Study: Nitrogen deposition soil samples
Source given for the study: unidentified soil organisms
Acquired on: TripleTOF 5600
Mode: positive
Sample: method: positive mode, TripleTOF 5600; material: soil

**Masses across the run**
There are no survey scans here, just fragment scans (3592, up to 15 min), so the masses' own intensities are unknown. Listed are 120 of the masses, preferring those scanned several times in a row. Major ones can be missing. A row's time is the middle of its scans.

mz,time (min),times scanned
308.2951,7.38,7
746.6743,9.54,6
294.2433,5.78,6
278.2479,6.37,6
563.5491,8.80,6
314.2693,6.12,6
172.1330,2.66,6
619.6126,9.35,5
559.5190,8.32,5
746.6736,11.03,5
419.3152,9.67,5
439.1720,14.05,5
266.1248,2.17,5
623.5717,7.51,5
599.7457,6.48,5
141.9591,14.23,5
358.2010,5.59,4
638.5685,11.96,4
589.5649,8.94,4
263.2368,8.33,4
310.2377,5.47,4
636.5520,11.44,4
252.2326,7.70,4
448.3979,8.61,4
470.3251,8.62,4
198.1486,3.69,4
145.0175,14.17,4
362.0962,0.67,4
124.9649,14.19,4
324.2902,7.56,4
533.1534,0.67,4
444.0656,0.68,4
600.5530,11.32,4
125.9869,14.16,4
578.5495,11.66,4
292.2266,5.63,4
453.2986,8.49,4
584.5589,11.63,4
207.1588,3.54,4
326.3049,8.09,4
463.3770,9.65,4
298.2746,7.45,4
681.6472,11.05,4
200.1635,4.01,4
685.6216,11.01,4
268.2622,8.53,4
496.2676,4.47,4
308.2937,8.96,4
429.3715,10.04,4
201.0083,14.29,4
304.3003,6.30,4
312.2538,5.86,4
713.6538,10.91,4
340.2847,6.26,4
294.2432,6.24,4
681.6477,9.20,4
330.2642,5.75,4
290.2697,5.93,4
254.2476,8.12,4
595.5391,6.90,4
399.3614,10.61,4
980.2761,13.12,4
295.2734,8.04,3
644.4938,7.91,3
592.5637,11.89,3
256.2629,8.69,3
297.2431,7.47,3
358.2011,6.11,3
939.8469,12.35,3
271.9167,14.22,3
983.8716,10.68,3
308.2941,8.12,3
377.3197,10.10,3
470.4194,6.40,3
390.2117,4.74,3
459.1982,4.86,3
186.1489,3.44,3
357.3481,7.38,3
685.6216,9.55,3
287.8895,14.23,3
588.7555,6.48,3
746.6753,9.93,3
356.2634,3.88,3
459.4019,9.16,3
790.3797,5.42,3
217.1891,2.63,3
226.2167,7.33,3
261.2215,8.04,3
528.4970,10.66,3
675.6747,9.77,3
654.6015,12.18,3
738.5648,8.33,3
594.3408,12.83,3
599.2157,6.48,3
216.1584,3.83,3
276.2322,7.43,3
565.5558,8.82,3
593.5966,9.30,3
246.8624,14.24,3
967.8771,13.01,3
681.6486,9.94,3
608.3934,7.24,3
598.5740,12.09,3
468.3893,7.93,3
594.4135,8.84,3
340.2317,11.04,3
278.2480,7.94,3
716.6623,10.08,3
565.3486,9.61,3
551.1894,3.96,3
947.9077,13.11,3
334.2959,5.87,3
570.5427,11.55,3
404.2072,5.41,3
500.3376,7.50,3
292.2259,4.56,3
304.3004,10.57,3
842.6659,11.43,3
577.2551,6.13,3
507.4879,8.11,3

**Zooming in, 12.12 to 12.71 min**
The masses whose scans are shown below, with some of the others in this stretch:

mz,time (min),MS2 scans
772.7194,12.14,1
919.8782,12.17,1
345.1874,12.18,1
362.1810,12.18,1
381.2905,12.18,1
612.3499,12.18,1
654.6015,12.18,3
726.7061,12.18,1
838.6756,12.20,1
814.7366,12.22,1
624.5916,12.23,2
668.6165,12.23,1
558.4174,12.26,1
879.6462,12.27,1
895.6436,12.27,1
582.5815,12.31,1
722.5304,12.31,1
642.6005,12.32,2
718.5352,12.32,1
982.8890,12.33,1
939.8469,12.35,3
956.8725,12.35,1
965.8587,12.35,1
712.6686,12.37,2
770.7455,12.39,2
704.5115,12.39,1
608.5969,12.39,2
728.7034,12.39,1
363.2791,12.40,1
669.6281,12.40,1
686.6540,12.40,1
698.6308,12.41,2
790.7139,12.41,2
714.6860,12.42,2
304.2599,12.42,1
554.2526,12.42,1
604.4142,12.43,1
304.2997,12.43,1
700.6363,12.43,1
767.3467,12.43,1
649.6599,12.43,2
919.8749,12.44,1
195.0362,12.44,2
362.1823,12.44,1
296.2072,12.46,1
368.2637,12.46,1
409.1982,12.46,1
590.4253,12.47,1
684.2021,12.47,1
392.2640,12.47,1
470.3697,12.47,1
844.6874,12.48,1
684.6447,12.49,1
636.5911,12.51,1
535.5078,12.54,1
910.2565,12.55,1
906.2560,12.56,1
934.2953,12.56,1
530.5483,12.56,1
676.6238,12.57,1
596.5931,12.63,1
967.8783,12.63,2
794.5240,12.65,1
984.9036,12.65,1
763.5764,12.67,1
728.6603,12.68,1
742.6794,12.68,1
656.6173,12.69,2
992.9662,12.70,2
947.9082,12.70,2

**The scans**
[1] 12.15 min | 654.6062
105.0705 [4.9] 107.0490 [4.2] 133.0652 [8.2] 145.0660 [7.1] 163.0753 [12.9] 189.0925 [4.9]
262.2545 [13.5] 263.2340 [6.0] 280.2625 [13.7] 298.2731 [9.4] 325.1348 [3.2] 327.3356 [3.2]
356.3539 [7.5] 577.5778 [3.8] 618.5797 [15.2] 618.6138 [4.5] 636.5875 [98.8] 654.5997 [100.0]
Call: A weak lead: Cer 40:1;O4, C40H79NO5, [M+H]+. (p = 0.63).
Assigned peaks: 654.5997 = C40H80NO5+ (precursor); 636.5875 = C40H78NO4+; 618.5797 = C40H76NO3+; 356.3539 = C22H46NO2+; 298.2731 = C18H36NO2+; 280.2625 = C18H34NO+; 262.2545 = C18H32N+; 189.0925 = C12H13O2+; 163.0753 = C10H11O2+; 145.0660 = C10H9O+; 133.0652 = C9H9O+; 107.0490 = C7H7O+; 105.0705 = C8H9+

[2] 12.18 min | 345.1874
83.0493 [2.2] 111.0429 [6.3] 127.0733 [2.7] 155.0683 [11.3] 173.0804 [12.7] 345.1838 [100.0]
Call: Ranked ion formulas (unconfirmed): C15H30NaO7+, score 0.11.

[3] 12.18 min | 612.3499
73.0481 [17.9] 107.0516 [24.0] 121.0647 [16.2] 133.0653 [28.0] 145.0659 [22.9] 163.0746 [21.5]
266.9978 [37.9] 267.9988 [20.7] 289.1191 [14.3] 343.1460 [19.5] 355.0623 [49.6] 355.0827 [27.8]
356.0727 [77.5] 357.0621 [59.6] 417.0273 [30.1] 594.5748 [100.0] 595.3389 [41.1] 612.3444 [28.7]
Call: Not annotated.

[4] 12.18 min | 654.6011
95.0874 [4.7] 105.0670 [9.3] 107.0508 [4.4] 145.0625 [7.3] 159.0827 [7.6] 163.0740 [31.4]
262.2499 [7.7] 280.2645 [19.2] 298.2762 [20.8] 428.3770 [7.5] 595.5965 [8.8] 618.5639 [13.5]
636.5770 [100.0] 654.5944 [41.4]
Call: Best ion formula, uncertain: C40H80NO5+. A better scan would help confirm this.

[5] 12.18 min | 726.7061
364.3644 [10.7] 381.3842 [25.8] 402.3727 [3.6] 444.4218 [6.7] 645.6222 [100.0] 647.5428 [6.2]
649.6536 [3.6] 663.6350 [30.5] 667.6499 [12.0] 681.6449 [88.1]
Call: Losses from the precursor: C2H7N to 681.6449. Ranked ion formulas (unconfirmed): C49H92NO2+, score 0.21.

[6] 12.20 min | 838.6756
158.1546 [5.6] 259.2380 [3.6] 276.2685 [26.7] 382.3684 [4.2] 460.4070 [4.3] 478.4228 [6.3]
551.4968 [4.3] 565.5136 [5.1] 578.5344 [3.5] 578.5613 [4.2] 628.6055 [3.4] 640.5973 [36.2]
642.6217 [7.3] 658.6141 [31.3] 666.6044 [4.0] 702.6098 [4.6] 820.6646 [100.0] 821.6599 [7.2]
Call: Ion C49H92NO9+, likely [M+H]+ of C49H91NO9; structure open. (p = 0.93).
Assigned peaks: 820.6646 = C49H90NO8+; 702.6098 = C44H80NO5+; 658.6141 = C43H80NO3+; 642.6217 = C43H80NO2+; 640.5973 = C43H78NO2+; 478.4228 = C30H56NO3+; 382.3684 = C24H48NO2+; 276.2685 = C19H34N+; 158.1546 = C9H20NO+

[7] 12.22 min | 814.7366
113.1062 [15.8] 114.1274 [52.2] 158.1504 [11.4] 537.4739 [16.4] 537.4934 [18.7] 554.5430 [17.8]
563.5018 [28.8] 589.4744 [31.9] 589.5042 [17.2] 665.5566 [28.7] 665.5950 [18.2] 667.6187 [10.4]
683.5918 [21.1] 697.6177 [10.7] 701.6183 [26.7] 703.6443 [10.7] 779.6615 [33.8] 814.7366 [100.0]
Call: Small ions: 114.1274 C7H16N+, 113.1062 C6H13N2+.

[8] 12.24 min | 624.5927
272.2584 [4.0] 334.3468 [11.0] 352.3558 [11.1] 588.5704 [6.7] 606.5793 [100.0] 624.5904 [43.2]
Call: A weak lead: Cer 39:1;O3, C39H77NO4, [M+H]+. (p = 0.54).
Assigned peaks: 624.5904 = C39H78NO4+ (precursor); 606.5793 = C39H76NO3+; 588.5704 = C39H74NO2+; 352.3558 = C23H46NO+; 334.3468 = C23H44N+

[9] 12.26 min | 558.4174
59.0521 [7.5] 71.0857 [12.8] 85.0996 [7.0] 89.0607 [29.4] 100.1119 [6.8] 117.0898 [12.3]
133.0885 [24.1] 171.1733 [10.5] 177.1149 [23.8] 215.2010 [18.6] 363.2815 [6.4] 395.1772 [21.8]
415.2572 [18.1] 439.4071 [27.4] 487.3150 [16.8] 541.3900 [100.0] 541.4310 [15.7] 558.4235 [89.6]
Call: Ion formula C27H60NO10+; adduct and structure open. (p = 0.99). Class: Organooxygen compounds.
Assigned peaks: 558.4235 = C27H60NO10+ (precursor); 541.3900 = C27H57O10+; 415.2572 = C18H39O10+; 215.2010 = C13H27O2+; 171.1733 = C11H23O+; 117.0898 = C6H13O2+; 89.0607 = C4H9O2+; 71.0857 = C5H11+

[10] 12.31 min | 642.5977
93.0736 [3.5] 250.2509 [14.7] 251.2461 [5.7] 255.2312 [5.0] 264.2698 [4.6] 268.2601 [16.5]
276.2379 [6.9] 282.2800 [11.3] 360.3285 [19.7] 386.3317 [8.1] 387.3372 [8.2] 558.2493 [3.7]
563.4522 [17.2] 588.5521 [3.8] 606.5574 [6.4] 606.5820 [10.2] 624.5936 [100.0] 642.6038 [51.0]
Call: Probably Cer 39:0;O4, C39H79NO5, as [M+H]+. (p = 0.78).
Assigned peaks: 642.6038 = C39H80NO5+ (precursor); 624.5936 = C39H78NO4+; 606.5820 = C39H76NO3+; 282.2800 = C18H36NO+; 264.2698 = C18H34N+; 255.2312 = C16H31O2+; 250.2509 = C17H32N+

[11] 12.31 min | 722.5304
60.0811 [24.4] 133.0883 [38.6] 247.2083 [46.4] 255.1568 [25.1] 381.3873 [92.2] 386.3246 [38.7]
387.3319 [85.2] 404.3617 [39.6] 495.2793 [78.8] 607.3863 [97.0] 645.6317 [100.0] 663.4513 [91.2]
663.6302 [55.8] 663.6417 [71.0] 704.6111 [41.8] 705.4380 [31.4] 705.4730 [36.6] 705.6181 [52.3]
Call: Small ions: 60.0811 C3H10N+.

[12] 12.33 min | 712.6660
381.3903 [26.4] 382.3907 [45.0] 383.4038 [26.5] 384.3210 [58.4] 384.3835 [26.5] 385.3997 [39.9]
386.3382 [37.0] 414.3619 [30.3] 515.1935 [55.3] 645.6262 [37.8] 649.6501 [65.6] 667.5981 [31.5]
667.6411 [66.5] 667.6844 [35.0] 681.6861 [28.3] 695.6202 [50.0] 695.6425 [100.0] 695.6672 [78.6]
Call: Losses from the precursor: NH3 to 695.6425, CH3NO to 667.6411. Ranked ion formulas (unconfirmed): C46H86N3O2+, score 0.32.

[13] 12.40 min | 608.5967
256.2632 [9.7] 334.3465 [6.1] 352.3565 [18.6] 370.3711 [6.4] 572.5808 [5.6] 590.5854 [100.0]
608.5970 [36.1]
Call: A weak lead: Cer 39:1;O2, C39H77NO3, [M+H]+. (p = 0.60).
Assigned peaks: 608.5970 = C39H78NO3+ (precursor); 590.5854 = C39H76NO2+; 572.5808 = C39H74NO+; 370.3711 = C23H48NO2+; 352.3565 = C23H46NO+; 334.3465 = C23H44N+; 256.2632 = C16H34NO+

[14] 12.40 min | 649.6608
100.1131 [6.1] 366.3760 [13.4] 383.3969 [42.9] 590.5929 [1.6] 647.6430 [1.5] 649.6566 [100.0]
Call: Ion C42H85N2O2+, likely [M+H]+ of C42H84N2O2; structure open. (p = 0.98). Class: Fatty Acyls.
Assigned peaks: 649.6566 = C42H85N2O2+ (precursor); 383.3969 = C24H51N2O+; 366.3760 = C24H48NO+; 100.1131 = C6H14N+
Chance of each structure for C42H84N2O2 [M+H]+: N-[6-(octadecanoylamino)hexyl]octadecanamide, CCCCCCCCCCCCCCCCCC(=O)NCCCCCCNC(=O)CCCCCCCCCCCCCCCCC, p=0.57; something else, p=0.43

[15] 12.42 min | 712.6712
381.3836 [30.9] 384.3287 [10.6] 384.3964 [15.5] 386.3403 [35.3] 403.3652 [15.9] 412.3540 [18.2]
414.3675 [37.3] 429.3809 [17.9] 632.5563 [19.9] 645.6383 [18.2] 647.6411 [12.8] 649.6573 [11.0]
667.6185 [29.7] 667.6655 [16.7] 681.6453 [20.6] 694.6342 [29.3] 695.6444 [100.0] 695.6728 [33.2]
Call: Losses from the precursor: NH3 to 695.6444, C2H7N to 667.6185.

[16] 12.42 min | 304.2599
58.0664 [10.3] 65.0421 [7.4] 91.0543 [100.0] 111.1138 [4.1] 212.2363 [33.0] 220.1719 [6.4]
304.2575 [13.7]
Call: A weak lead: FA 18:1 amide, C18H35NO, [M+Na]+. Another ion of the same compound would help confirm this. (p = 0.64).
Assigned peaks: 212.2363 = C14H30N+; 91.0543 = C7H7+; 58.0664 = C3H8N+

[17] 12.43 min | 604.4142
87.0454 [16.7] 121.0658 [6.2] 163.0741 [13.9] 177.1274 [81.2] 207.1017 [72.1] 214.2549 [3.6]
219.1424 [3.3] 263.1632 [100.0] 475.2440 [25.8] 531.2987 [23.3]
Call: Ion C35H58NO7+, likely [M+NH4]+ of C35H54O7; structure open. (p = 0.80).
Assigned peaks: 263.1632 = C16H23O3+; 207.1017 = C12H15O3+; 177.1274 = C12H17O+; 163.0741 = C10H11O2+; 121.0658 = C8H9O+; 87.0454 = C4H7O2+

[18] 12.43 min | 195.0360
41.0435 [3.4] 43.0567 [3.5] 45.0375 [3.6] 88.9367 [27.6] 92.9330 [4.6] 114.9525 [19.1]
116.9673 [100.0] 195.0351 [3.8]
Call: Likely inorganic or metal-containing ion. (p = 0.80)

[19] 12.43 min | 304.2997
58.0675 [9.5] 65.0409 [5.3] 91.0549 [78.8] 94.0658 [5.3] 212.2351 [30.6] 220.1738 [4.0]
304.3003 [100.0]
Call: Small ions: 94.0658 C6H8N+, 91.0549 C7H7+. Possible markers: 91.0549 (benzyl or tropylium).

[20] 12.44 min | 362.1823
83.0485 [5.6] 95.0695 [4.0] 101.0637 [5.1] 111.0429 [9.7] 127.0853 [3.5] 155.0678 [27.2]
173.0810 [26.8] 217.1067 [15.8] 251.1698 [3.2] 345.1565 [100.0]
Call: Ion C16H28NO8+, likely [M+NH4]+ of C16H24O8; structure open. (p = 0.98).
Assigned peaks: 345.1565 = C16H25O8+; 217.1067 = C10H17O5+; 173.0810 = C8H13O4+; 111.0429 = C6H7O2+; 83.0485 = C5H7O+
Chance of each structure for C16H24O8 [M+NH4]+: 1,4,11,14-tetraoxacycloicosane-5,10,15,20-tetrone, O=C1CCCCC(=O)OCCOC(=O)CCCCC(=O)OCCO1, p=0.33; 1,6,11,16-tetraoxacycloicosane-2,5,12,15-tetrone, O=C1CCC(=O)OCCCCOC(=O)CCC(=O)OCCCCO1, p=0.03; something else, p=0.64

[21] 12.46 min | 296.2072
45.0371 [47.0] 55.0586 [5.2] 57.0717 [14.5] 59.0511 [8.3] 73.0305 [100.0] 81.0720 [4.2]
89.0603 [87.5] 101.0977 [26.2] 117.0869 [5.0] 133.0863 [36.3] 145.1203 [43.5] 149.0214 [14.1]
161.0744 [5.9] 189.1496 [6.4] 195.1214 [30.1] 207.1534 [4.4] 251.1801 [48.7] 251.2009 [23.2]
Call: Best ion formula, uncertain: C13H30NO6+. The call may need more than this one scan. Much of the strong signal is not assigned to this ion.

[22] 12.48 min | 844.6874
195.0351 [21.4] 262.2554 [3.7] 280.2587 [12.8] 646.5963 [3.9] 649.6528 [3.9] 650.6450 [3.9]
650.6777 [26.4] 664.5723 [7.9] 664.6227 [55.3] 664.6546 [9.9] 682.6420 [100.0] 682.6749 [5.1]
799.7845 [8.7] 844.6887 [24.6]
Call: Ion C48H94NO10+, likely [M+H]+ of C48H93NO10; structure open. (p = 0.95).
Assigned peaks: 844.6887 = C48H94NO10+ (precursor); 682.6749 = C43H88NO4+; 664.6546 = C43H86NO3+; 664.6227 = C42H82NO4+; 664.5723 = C37H78NO8+; 650.6777 = C43H88NO2+

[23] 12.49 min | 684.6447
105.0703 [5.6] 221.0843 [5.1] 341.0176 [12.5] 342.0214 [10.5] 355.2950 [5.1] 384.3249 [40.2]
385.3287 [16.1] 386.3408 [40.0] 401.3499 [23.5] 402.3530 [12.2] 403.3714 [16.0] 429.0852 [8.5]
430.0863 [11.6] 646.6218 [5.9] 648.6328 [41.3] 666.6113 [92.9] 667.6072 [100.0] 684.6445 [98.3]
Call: Small ions: 105.0703 C8H9+. Ranked ion formulas (unconfirmed): C42H86NO5+, score 0.21.

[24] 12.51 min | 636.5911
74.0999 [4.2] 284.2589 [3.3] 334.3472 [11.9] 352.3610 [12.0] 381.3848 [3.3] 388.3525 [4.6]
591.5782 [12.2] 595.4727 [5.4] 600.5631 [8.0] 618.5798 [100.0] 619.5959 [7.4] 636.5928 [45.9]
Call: Ion C40H78NO4+, likely [M+H]+ of C40H77NO4; structure open. (p = 0.93).
Assigned peaks: 636.5928 = C40H78NO4+ (precursor); 618.5798 = C40H76NO3+; 334.3472 = C23H44N+

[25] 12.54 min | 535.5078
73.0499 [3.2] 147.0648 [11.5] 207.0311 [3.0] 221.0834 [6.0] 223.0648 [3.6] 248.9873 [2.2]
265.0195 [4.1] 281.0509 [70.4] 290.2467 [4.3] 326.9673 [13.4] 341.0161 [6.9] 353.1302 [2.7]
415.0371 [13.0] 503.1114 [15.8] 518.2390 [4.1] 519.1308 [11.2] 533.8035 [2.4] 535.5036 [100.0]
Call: Likely siloxane background ion. (p = 0.95)

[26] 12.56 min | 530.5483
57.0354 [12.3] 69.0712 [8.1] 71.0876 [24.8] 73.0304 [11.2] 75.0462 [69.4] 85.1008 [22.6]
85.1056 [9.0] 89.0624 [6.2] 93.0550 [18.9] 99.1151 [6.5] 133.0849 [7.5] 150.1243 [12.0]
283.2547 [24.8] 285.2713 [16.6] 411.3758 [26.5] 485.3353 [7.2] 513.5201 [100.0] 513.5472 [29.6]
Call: A weak lead: MG O-30:0, C33H68O3, [M+NH4]+.

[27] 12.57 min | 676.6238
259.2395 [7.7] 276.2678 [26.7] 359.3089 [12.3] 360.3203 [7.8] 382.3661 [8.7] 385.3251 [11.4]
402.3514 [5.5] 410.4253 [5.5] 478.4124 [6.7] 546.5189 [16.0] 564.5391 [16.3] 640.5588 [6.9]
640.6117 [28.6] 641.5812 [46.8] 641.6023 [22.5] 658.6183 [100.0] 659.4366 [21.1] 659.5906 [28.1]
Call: A weak lead: Cer 43:3;O3, C43H81NO4, [M+H]+. (p = 0.58).
Assigned peaks: 658.6183 = C43H80NO3+; 641.5812 = C43H77O3+; 564.5391 = C36H70NO3+; 382.3661 = C24H48NO2+; 276.2678 = C19H34N+

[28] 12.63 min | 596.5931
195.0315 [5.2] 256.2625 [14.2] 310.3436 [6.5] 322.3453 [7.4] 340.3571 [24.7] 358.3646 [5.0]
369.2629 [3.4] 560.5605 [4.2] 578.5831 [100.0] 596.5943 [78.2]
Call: C38H77NO3, [M+H]+: Cer 38:0;O2 or an isomer (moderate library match).
Assigned peaks: 596.5943 = C38H78NO3+ (precursor); 578.5831 = C38H76NO2+; 340.3571 = C22H46NO+; 322.3453 = C22H44N+; 256.2625 = C16H34NO+

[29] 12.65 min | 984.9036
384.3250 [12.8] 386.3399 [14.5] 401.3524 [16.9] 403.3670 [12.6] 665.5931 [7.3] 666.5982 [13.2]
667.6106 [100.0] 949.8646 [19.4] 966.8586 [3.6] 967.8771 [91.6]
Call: Losses from the precursor: NH3 to 967.8771, H2O + NH3 to 949.8646.

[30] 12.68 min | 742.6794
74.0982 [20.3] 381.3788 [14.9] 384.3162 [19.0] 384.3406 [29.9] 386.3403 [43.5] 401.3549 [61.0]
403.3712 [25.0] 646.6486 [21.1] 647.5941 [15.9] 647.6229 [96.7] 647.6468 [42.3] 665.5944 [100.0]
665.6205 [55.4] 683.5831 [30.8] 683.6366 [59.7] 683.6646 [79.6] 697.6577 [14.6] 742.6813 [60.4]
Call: Losses from the precursor: CH3NO to 697.6577.

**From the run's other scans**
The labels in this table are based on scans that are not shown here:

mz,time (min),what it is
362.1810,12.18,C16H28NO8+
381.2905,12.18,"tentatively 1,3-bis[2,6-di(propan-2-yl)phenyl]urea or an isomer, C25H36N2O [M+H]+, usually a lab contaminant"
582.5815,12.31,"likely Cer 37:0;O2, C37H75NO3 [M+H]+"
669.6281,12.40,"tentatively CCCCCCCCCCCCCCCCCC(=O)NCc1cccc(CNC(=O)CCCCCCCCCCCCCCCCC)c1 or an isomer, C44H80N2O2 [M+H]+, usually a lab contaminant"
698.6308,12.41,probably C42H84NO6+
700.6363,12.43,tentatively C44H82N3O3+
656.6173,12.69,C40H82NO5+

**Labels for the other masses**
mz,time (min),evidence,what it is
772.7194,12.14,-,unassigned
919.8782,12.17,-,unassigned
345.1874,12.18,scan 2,unassigned
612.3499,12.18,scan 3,unassigned
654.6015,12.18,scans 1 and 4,"tentatively Cer 40:1;O4, C40H79NO5 [M+H]+"
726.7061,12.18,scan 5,unassigned
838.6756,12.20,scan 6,probably C49H91NO9 [M+H]+
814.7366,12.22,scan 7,unassigned
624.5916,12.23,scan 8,"tentatively Cer 39:1;O3, C39H77NO4 [M+H]+"
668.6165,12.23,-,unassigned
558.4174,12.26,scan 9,C27H60NO10+
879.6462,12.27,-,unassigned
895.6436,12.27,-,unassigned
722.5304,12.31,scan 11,unassigned
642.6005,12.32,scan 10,"likely Cer 39:0;O4, C39H79NO5 [M+H]+"
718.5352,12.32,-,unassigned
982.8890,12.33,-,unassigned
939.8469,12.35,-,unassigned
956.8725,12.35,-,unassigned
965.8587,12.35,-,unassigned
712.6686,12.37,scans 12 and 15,unassigned
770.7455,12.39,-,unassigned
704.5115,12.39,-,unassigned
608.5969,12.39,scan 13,"tentatively Cer 39:1;O2, C39H77NO3 [M+H]+"
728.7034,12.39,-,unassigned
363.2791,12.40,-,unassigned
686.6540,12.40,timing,"probably [M+NH4]+ of the molecule that gives 669.6281 (C44H80N2O2), usually a lab contaminant"
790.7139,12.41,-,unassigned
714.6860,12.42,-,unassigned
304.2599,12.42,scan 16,"tentatively FA 18:1 amide, C18H35NO [M+Na]+, usually a lab contaminant"
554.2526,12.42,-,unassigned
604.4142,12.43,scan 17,probably C35H54O7 [M+NH4]+
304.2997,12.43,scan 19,unassigned
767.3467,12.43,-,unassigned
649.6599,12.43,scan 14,probably C42H84N2O2 [M+H]+
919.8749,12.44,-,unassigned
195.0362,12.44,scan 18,probably an inorganic or metal-containing ion
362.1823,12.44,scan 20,probably C16H24O8 [M+NH4]+
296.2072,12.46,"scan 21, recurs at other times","tentatively C13H30NO6+ (the spectrum may be mixed) (perhaps background, or a peak's tail)"
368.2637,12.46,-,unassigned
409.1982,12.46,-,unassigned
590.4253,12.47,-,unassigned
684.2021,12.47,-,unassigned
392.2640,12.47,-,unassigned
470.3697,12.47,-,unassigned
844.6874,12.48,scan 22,probably C48H93NO10 [M+H]+
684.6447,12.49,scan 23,unassigned
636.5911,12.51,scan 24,probably C40H77NO4 [M+H]+
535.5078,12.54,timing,probably [M+Na]+ of the molecule that gives 530.5483 (tentatively MG O-30:0)
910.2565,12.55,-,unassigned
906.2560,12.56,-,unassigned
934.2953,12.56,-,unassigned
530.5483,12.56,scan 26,"tentatively MG O-30:0, C33H68O3 [M+NH4]+"
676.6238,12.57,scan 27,"tentatively Cer 43:3;O3, C43H81NO4 [M+H]+"
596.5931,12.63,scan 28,"tentatively Cer 38:0;O2 or an isomer, C38H77NO3 [M+H]+"
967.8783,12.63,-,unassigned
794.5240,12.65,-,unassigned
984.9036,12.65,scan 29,unassigned
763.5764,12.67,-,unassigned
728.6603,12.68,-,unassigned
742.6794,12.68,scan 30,unassigned
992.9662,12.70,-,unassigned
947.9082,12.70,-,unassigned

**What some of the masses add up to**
- At 12.40 min, 2 masses probably come from one molecule, tentatively CCCCCCCCCCCCCCCCCC(=O)NCc1cccc(CNC(=O)CCCCCCCCCCCCCCCCC)c1 or an isomer (C44H80N2O2), usually a lab contaminant: 669.6281 [M+H]+ and 686.6540 [M+NH4]+.
- At 12.56 min, 2 masses probably come from one molecule, tentatively MG O-30:0 (C33H68O3): 530.5483 [M+NH4]+ and 535.5078 [M+Na]+.